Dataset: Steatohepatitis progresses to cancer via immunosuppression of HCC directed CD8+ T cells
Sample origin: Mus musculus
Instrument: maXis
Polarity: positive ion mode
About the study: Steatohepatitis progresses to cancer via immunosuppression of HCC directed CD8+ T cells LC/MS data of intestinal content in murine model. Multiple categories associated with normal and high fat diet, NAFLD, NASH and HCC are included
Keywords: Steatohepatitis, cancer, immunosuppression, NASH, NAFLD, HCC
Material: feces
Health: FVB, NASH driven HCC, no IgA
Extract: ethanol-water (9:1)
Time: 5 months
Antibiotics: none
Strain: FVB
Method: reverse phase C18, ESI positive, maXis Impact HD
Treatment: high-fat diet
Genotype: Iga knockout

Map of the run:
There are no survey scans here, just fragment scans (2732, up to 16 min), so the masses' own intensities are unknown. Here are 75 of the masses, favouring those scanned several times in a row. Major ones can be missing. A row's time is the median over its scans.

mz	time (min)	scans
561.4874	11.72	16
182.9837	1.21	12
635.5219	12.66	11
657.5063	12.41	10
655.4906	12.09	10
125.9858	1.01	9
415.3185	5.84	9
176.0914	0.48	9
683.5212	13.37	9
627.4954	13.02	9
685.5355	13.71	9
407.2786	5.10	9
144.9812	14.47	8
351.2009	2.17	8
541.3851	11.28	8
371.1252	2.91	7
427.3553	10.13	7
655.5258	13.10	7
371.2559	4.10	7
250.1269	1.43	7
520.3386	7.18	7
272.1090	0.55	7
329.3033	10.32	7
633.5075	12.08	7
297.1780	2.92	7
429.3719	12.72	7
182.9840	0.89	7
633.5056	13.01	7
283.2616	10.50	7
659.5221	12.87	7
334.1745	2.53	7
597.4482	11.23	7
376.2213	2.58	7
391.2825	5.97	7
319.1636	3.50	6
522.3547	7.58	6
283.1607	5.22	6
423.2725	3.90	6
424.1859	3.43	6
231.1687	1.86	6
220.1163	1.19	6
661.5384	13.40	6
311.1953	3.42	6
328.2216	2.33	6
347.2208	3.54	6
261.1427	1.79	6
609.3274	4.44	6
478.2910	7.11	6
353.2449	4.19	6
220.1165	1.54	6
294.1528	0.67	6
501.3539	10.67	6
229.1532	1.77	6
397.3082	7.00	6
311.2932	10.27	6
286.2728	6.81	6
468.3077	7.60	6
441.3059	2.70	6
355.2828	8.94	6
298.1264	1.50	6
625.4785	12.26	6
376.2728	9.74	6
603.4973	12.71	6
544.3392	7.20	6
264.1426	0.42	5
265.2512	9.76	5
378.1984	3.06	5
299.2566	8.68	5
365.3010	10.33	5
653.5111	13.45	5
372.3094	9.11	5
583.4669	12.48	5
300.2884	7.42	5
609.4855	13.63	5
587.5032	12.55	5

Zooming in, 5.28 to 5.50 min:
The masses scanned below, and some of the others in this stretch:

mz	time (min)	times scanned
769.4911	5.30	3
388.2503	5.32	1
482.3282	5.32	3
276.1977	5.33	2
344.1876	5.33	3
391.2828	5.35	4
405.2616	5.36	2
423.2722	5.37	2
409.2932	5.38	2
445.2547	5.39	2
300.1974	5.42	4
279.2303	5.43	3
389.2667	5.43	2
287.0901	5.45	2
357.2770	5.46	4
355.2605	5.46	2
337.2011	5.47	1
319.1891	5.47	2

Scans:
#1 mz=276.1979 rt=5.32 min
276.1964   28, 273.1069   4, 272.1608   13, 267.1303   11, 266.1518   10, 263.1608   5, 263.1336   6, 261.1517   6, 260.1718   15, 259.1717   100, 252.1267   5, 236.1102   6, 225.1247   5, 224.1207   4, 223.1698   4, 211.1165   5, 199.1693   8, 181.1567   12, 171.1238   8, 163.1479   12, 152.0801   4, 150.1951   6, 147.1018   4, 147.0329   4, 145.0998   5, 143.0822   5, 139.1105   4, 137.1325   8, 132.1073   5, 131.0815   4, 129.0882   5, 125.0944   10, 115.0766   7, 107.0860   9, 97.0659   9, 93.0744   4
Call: Tentative composition C14H30NO2S+. This scan alone may not settle the call.
Annotated peaks: 276.1964 precursor; 259.1717 C14H27O2S+ (NH3 lost); 199.1693 C12H23O2+ (C2H7NS lost); 181.1567 C12H21O+; 163.1479 C12H19+; 145.0998 C11H13+; 137.1325 C10H17+; 125.0944 C8H13O+; 107.0860 C8H11+; 97.0659 C6H9O+

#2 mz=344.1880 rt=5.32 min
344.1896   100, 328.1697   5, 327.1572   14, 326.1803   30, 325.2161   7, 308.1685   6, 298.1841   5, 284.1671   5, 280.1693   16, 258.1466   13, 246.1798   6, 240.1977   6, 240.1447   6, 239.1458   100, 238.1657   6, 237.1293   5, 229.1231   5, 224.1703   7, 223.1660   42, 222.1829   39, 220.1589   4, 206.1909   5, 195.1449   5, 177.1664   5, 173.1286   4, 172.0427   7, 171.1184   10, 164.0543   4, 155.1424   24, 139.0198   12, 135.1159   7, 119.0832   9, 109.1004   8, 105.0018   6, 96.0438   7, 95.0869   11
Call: C17H30NO4S+; most likely C17H29NO4S as [M+H]+. No structure assigned.
Annotated peaks: 344.1896 precursor; 327.1572 C17H27O4S+ (NH3 lost); 308.1685 C17H26NO2S+ (2 H2O lost); 298.1841 C16H28NO2S+ (CH2O2 lost); 284.1671 C15H26NO2S+ (C2H4O2 lost); 280.1693 C16H26NOS+ (CH2O2 + H2O lost); 258.1466 C16H20NO2+; 239.1458 C14H23OS+ (C3H7NO3 lost); 237.1293 C14H21OS+ (C3H9NO3 lost); 223.1660 C14H23O2+ (C3H7NO2S lost); 222.1829 C14H24NO+ (C3H6O3S lost); 206.1909 C14H24N+ (C3H6O4S lost); 172.0427 C7H10NO2S+ (C10H20O2 lost); 171.1184 C10H19S+ (C7H11NO4 lost); 155.1424 C10H19O+ (C7H11NO3S lost); 139.0198 C7H7OS+; 135.1159 C10H15+; 119.0832 C9H11+; 109.1004 C8H13+; 96.0438 C5H6NO+

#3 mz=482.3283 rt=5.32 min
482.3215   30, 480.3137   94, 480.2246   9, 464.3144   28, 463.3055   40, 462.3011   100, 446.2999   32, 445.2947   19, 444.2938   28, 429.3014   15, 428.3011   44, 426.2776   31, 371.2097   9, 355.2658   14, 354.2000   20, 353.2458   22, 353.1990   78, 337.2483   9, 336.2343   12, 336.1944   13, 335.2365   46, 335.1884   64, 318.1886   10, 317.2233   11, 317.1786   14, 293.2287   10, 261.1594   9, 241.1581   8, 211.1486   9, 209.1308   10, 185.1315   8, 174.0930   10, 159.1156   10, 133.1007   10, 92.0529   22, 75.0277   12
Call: C27H48NO4S+; most likely C27H47NO4S as [M+H]+. No structure assigned. Likely class: Steroids and steroid derivatives.
Annotated peaks: 482.3215 precursor; 464.3144 C27H46NO3S+ (H2O lost); 429.3014 C24H45O4S+ (C3H3N lost); 355.2658 C21H39O2S+ (C6H9NO2 lost); 337.2483 C24H33O+; 336.2343 C20H34NOS+ (C7H14O3 lost); 317.2233 C24H29+; 317.1786 C16H29O4S+ (C11H19N lost); 293.2287 C19H33S+ (C8H15NO4 lost); 261.1594 C20H21+; 209.1308 C16H17+; 185.1315 C14H17+; 174.0930 C8H16NOS+; 159.1156 C12H15+; 133.1007 C10H13+; 92.0529 C3H10NS+
Chance of each structure for C27H47NO4S [M+H]+: CSCCNC(=O)CCC(C)C1CCC2C3C(O)CC4CC(O)CCC4(C)C3CC(O)C12C: 0.26; CSCCNC(=O)CCC(C)C1CCC2C3C(O)C(O)C4CC(O)CCC4(C)C3CCC12C: 0.21; something else: 0.53

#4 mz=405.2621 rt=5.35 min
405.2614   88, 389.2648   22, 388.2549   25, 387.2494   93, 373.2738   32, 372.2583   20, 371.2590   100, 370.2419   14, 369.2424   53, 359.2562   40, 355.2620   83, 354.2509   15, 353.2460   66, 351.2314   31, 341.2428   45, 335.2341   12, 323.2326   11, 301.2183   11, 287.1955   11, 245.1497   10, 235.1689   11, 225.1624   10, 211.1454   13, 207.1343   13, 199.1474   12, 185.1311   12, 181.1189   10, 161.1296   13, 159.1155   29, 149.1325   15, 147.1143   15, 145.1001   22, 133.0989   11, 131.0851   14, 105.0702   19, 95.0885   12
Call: Ion formula C24H37O5+; adduct and structure open. Likely class: Steroids and steroid derivatives.
Annotated peaks: 405.2614 precursor; 387.2494 C24H35O4+ (H2O lost); 369.2424 C24H33O3+ (2 H2O lost); 359.2562 C23H35O3+ (CH2O2 lost); 351.2314 C24H31O2+ (3 H2O lost); 341.2428 C23H33O2+ (CH2O2 + H2O lost); 323.2326 C23H31O+; 245.1497 C16H21O2+ (C8H16O3 lost); 235.1689 C15H23O2+ (C9H14O3 lost); 225.1624 C17H21+ (C7H16O5 lost); 211.1454 C16H19+ (C8H18O5 lost); 199.1474 C15H19+; 185.1311 C14H17+; 159.1155 C12H15+; 149.1325 C11H17+; 147.1143 C11H15+; 145.1001 C11H13+; 133.0989 C10H13+; 131.0851 C10H11+; 105.0702 C8H9+

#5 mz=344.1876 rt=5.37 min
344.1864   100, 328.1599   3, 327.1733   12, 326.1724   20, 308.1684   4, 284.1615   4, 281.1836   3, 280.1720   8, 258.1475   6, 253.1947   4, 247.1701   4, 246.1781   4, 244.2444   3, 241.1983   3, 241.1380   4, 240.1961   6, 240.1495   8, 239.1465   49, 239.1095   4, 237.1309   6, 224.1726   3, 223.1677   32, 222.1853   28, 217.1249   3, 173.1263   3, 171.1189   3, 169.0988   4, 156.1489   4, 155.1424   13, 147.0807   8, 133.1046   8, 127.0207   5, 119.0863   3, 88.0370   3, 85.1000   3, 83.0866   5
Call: C17H30NO4S+; most likely C17H29NO4S as [M+H]+. No structure assigned.
Annotated peaks: 344.1864 precursor; 308.1684 C17H26NO2S+ (2 H2O lost); 280.1720 C16H26NOS+ (CH2O2 + H2O lost); 258.1475 C16H20NO2+; 253.1947 C16H29S+ (CHNO4 lost); 241.1983 C15H29S+ (C2HNO4 lost); 240.1961 C14H26NO2+ (C3H4O2S lost); 239.1465 C14H23OS+ (C3H7NO3 lost); 239.1095 C13H19O2S+ (C4H11NO2 lost); 237.1309 C14H21OS+ (C3H9NO3 lost); 223.1677 C14H23O2+ (C3H7NO2S lost); 222.1853 C14H24NO+ (C3H6O3S lost); 217.1249 C11H21O2S+ (C6H9NO2 lost); 171.1189 C10H19S+ (C7H11NO4 lost); 169.0988 C13H13+; 155.1424 C10H19O+ (C7H11NO3S lost); 147.0807 C10H11O+; 133.1046 C7H17S+; 127.0207 C6H7OS+; 119.0863 C9H11+; 85.1000 C6H13+; 83.0866 C6H11+

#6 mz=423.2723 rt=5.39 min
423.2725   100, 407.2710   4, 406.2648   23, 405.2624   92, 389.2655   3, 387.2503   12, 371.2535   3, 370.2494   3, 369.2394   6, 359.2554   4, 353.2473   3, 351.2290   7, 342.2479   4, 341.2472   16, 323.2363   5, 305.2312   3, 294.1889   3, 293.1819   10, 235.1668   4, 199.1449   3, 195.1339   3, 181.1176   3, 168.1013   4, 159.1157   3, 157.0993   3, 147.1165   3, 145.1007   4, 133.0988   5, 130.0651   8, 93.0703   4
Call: C24H39O6+; most likely C24H38O6 as [M+H]+. No structure assigned.
Annotated peaks: 423.2725 precursor; 405.2624 C24H37O5+ (H2O lost); 387.2503 C24H35O4+ (2 H2O lost); 369.2394 C24H33O3+ (3 H2O lost); 359.2554 C23H35O3+ (CH2O2 + H2O lost); 351.2290 C24H31O2+; 341.2472 C23H33O2+; 323.2363 C23H31O+; 235.1668 C15H23O2+ (C9H16O4 lost); 145.1007 C11H13+; 133.0988 C10H13+; 93.0703 C7H9+

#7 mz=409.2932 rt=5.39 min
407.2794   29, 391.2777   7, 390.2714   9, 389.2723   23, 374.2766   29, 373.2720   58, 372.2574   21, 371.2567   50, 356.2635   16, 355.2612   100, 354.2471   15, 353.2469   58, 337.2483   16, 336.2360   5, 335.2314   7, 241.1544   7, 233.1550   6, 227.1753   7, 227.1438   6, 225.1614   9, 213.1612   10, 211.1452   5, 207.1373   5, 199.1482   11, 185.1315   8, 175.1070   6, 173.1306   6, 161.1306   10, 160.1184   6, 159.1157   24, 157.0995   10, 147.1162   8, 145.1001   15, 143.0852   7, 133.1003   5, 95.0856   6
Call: [M+H]+ of C24H40O5; probably Muricholic acid, CC(CCC(=O)O)C1CCC2C3C(O)C(O)C4CC(O)CCC4(C)C3CCC12C or a near isomer. Likely class: Steroids and steroid derivatives.
Annotated peaks: 373.2720 C24H37O3+ (2 H2O lost); 355.2612 C24H35O2+ (3 H2O lost); 337.2483 C24H33O+; 213.1612 C16H21+; 211.1452 C16H19+; 207.1373 C13H19O2+; 199.1482 C15H19+; 185.1315 C14H17+; 173.1306 C13H17+; 161.1306 C12H17+; 159.1157 C12H15+; 157.0995 C12H13+; 147.1162 C11H15+; 145.1001 C11H13+; 143.0852 C11H11+; 133.1003 C10H13+; 95.0856 C7H11+
Chance of each structure for C24H40O5 [M+H]+: Muricholic acid, CC(CCC(=O)O)C1CCC2C3C(O)C(O)C4CC(O)CCC4(C)C3CCC12C: 0.18; 3alpha,11beta,12beta-Trihydroxy-5beta-cholan-24-oic Acid, CC(CCC(=O)O)C1CCC2C3CCC4CC(O)CCC4(C)C3C(O)C(O)C12C: 0.04; 3beta,5alpha,6beta-Trihydroxycholan-24-oic Acid, CC(CCC(=O)O)C1CCC2C3CC(O)C4(O)CC(O)CCC4(C)C3CCC12C: 0.03; something else: 0.75

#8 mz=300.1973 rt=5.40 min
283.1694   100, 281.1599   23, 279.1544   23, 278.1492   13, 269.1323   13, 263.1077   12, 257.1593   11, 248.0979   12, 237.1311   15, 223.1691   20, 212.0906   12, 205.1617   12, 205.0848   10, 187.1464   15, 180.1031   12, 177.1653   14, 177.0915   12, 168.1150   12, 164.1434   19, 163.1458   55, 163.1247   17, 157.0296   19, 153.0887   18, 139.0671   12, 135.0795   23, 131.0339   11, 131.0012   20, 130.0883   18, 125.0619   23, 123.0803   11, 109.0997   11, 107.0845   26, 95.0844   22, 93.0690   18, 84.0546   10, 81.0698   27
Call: Tentative composition C16H30NO2S+. This scan alone may not settle the call.
Annotated peaks: 283.1694 C16H27O2S+ (NH3 lost); 237.1311 C14H21OS+; 223.1691 C14H23O2+ (C2H7NS lost); 205.1617 C11H25OS+ (C5H5NO lost); 187.1464 C14H19+; 180.1031 C7H18NO2S+ (C9H12 lost); 177.0915 C8H17O2S+ (C8H13N lost); 164.1434 C11H18N+ (C5H12O2S lost); 163.1458 C12H19+ (C4H11NO2S lost); 157.0296 C7H9O2S+ (C9H21N lost); 153.0887 C9H13O2+ (C7H17NS lost); 135.0795 C9H11O+; 123.0803 C8H11O+ (C8H19NOS lost); 109.0997 C8H13+ (C8H17NO2S lost); 107.0845 C8H11+ (C8H19NO2S lost); 95.0844 C7H11+; 93.0690 C7H9+; 81.0698 C6H9+

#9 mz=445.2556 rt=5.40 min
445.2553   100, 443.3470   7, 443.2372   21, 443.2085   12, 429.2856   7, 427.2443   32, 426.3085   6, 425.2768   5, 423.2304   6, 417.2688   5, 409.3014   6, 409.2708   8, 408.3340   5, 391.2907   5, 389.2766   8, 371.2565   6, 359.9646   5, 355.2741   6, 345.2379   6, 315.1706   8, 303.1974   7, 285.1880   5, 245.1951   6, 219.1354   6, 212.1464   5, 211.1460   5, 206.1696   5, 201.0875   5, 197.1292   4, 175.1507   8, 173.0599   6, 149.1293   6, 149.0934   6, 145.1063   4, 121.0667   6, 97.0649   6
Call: Elutes with scan 6, and together they fit one molecule, C24H38O6, as [M+H]+ there and [M+Na]+ here. So this ion is probably C24H38NaO6+.

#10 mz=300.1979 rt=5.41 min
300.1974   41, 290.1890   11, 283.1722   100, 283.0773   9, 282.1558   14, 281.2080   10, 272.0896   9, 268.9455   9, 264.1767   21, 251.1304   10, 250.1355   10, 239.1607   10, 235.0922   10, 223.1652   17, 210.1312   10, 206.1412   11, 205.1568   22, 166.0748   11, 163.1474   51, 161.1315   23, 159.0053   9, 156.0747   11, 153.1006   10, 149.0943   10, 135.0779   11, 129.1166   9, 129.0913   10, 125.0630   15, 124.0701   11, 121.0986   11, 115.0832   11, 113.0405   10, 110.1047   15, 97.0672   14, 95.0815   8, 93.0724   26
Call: Tentative composition C16H30NO2S+.
Annotated peaks: 300.1974 precursor; 283.1722 C16H27O2S+ (NH3 lost); 264.1767 C16H26NS+ (2 H2O lost); 210.1312 C12H20NS+ (C4H10O2 lost); 205.1568 C14H21O+; 163.1474 C12H19+ (C4H11NO2S lost); 161.1315 C12H17+; 149.0943 C10H13O+; 135.0779 C9H11O+; 129.0913 C7H13O2+ (C9H17NS lost); 113.0405 C6H9S+ (C10H21NO2 lost)
Chance of each structure for C16H26O2S [M+NH4]+: 4-hydroxy-5-methyl-5-octyl-3-prop-2-enylthiophen-2-one, C=CCC1=C(O)C(C)(CCCCCCCC)SC1=O: 0.07; CC(C)=CCCC(C)CCC1(C)SC(=O)C(C)=C1O: 0.04; something else: 0.89

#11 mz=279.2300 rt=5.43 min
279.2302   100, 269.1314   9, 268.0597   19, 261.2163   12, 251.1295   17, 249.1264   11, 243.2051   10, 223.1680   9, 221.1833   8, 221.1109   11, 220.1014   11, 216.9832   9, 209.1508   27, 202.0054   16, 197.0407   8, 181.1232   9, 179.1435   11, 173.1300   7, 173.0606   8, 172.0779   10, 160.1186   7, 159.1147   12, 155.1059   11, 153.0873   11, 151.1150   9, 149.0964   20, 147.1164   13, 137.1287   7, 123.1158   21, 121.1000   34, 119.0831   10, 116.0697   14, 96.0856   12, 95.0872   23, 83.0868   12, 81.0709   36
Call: Tentatively the lipid FA 18:3 (C18H30O2, [M+H]+).

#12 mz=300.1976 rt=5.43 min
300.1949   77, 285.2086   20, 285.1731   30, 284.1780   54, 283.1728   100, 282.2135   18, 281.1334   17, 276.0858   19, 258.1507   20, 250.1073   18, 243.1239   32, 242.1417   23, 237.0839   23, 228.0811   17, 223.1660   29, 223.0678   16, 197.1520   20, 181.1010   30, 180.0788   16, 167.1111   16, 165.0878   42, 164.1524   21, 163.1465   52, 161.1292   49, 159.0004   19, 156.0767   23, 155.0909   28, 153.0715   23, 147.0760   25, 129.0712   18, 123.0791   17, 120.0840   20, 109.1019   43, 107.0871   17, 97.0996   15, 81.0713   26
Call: Tentative composition C16H30NO2S+. This scan alone may not settle the call.

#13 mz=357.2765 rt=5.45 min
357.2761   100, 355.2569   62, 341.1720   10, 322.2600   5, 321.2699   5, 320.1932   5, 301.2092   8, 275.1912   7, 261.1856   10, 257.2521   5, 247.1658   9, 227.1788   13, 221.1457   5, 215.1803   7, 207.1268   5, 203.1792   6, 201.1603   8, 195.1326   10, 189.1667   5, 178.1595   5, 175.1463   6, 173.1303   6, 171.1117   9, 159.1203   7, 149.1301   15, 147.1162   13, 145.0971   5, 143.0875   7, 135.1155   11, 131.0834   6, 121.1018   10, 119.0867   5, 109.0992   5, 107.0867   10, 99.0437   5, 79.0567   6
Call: Ion formula C24H37O2+; adduct and structure open.

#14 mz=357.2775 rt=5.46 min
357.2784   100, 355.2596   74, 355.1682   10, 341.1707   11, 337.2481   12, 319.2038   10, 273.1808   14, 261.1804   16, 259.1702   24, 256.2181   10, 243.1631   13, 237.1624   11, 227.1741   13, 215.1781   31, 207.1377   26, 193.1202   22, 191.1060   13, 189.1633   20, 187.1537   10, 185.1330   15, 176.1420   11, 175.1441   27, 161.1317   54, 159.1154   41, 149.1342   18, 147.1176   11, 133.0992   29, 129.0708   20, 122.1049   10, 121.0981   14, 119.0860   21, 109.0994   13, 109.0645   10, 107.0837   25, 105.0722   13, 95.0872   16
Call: Ion formula C24H37O2+; adduct and structure open.
Annotated peaks: 357.2784 precursor; 273.1808 C18H25O2+ (C6H12 lost); 259.1702 C17H23O2+ (C7H14 lost); 215.1781 C16H23+ (C8H14O2 lost); 207.1377 C13H19O2+ (C11H18 lost); 193.1202 C12H17O2+ (C12H20 lost); 191.1060 C12H15O2+ (C12H22 lost); 189.1633 C14H21+ (C10H16O2 lost); 185.1330 C14H17+ (C10H20O2 lost); 161.1317 C12H17+ (C12H20O2 lost); 159.1154 C12H15+ (C12H22O2 lost); 147.1176 C11H15+; 133.0992 C10H13+; 129.0708 C10H9+; 119.0860 C9H11+; 109.0994 C8H13+; 109.0645 C7H9O+; 107.0837 C8H11+

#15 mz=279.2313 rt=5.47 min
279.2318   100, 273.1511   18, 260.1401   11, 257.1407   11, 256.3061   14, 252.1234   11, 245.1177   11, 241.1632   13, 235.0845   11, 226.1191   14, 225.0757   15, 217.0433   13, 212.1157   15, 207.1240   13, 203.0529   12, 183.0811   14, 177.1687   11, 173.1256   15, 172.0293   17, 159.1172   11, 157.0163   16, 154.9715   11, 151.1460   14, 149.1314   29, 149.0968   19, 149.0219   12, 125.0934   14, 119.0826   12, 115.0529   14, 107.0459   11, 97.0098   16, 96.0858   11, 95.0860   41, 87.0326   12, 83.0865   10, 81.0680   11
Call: Tentative composition C18H31O2+. Some main peaks are unassigned, so the spectrum may be mixed.

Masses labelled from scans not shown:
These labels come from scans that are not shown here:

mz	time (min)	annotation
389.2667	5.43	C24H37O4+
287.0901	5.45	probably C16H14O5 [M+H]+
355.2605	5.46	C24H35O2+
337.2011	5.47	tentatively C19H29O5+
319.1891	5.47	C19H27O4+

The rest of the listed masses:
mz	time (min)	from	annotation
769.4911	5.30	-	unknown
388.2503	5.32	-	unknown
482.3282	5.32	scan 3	probably C27H47NO4S [M+H]+
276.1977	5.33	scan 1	tentatively C14H30NO2S+
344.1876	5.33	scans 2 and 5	probably C17H29NO4S [M+H]+
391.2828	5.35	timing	probably [M+H-H2O]+ of the molecule that gives 409.2932 (likely Muricholic acid or an isomer)
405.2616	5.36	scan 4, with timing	probably [M+H-H2O]+ of the molecule that gives 423.2722 (C24H38O6)
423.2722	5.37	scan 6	probably C24H38O6 [M+H]+
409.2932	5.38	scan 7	likely Muricholic acid or an isomer, C24H40O5 [M+H]+
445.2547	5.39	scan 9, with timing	probably [M+Na]+ of the molecule that gives 423.2722 (C24H38O6)
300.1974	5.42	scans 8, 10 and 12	tentatively C16H30NO2S+
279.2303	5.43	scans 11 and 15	tentatively FA 18:3, C18H30O2 [M+H]+
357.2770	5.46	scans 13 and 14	probably C24H37O2+

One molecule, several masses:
- At 5.37 min, 3 masses probably come from one molecule, C24H38O6: 423.2722 [M+H]+, 445.2547 [M+Na]+ and 405.2616 [M+H-H2O]+.
- At 5.38 min, 2 masses probably come from one molecule, likely Muricholic acid or an isomer (C24H40O5): 409.2932 [M+H]+ and 391.2828 [M+H-H2O]+.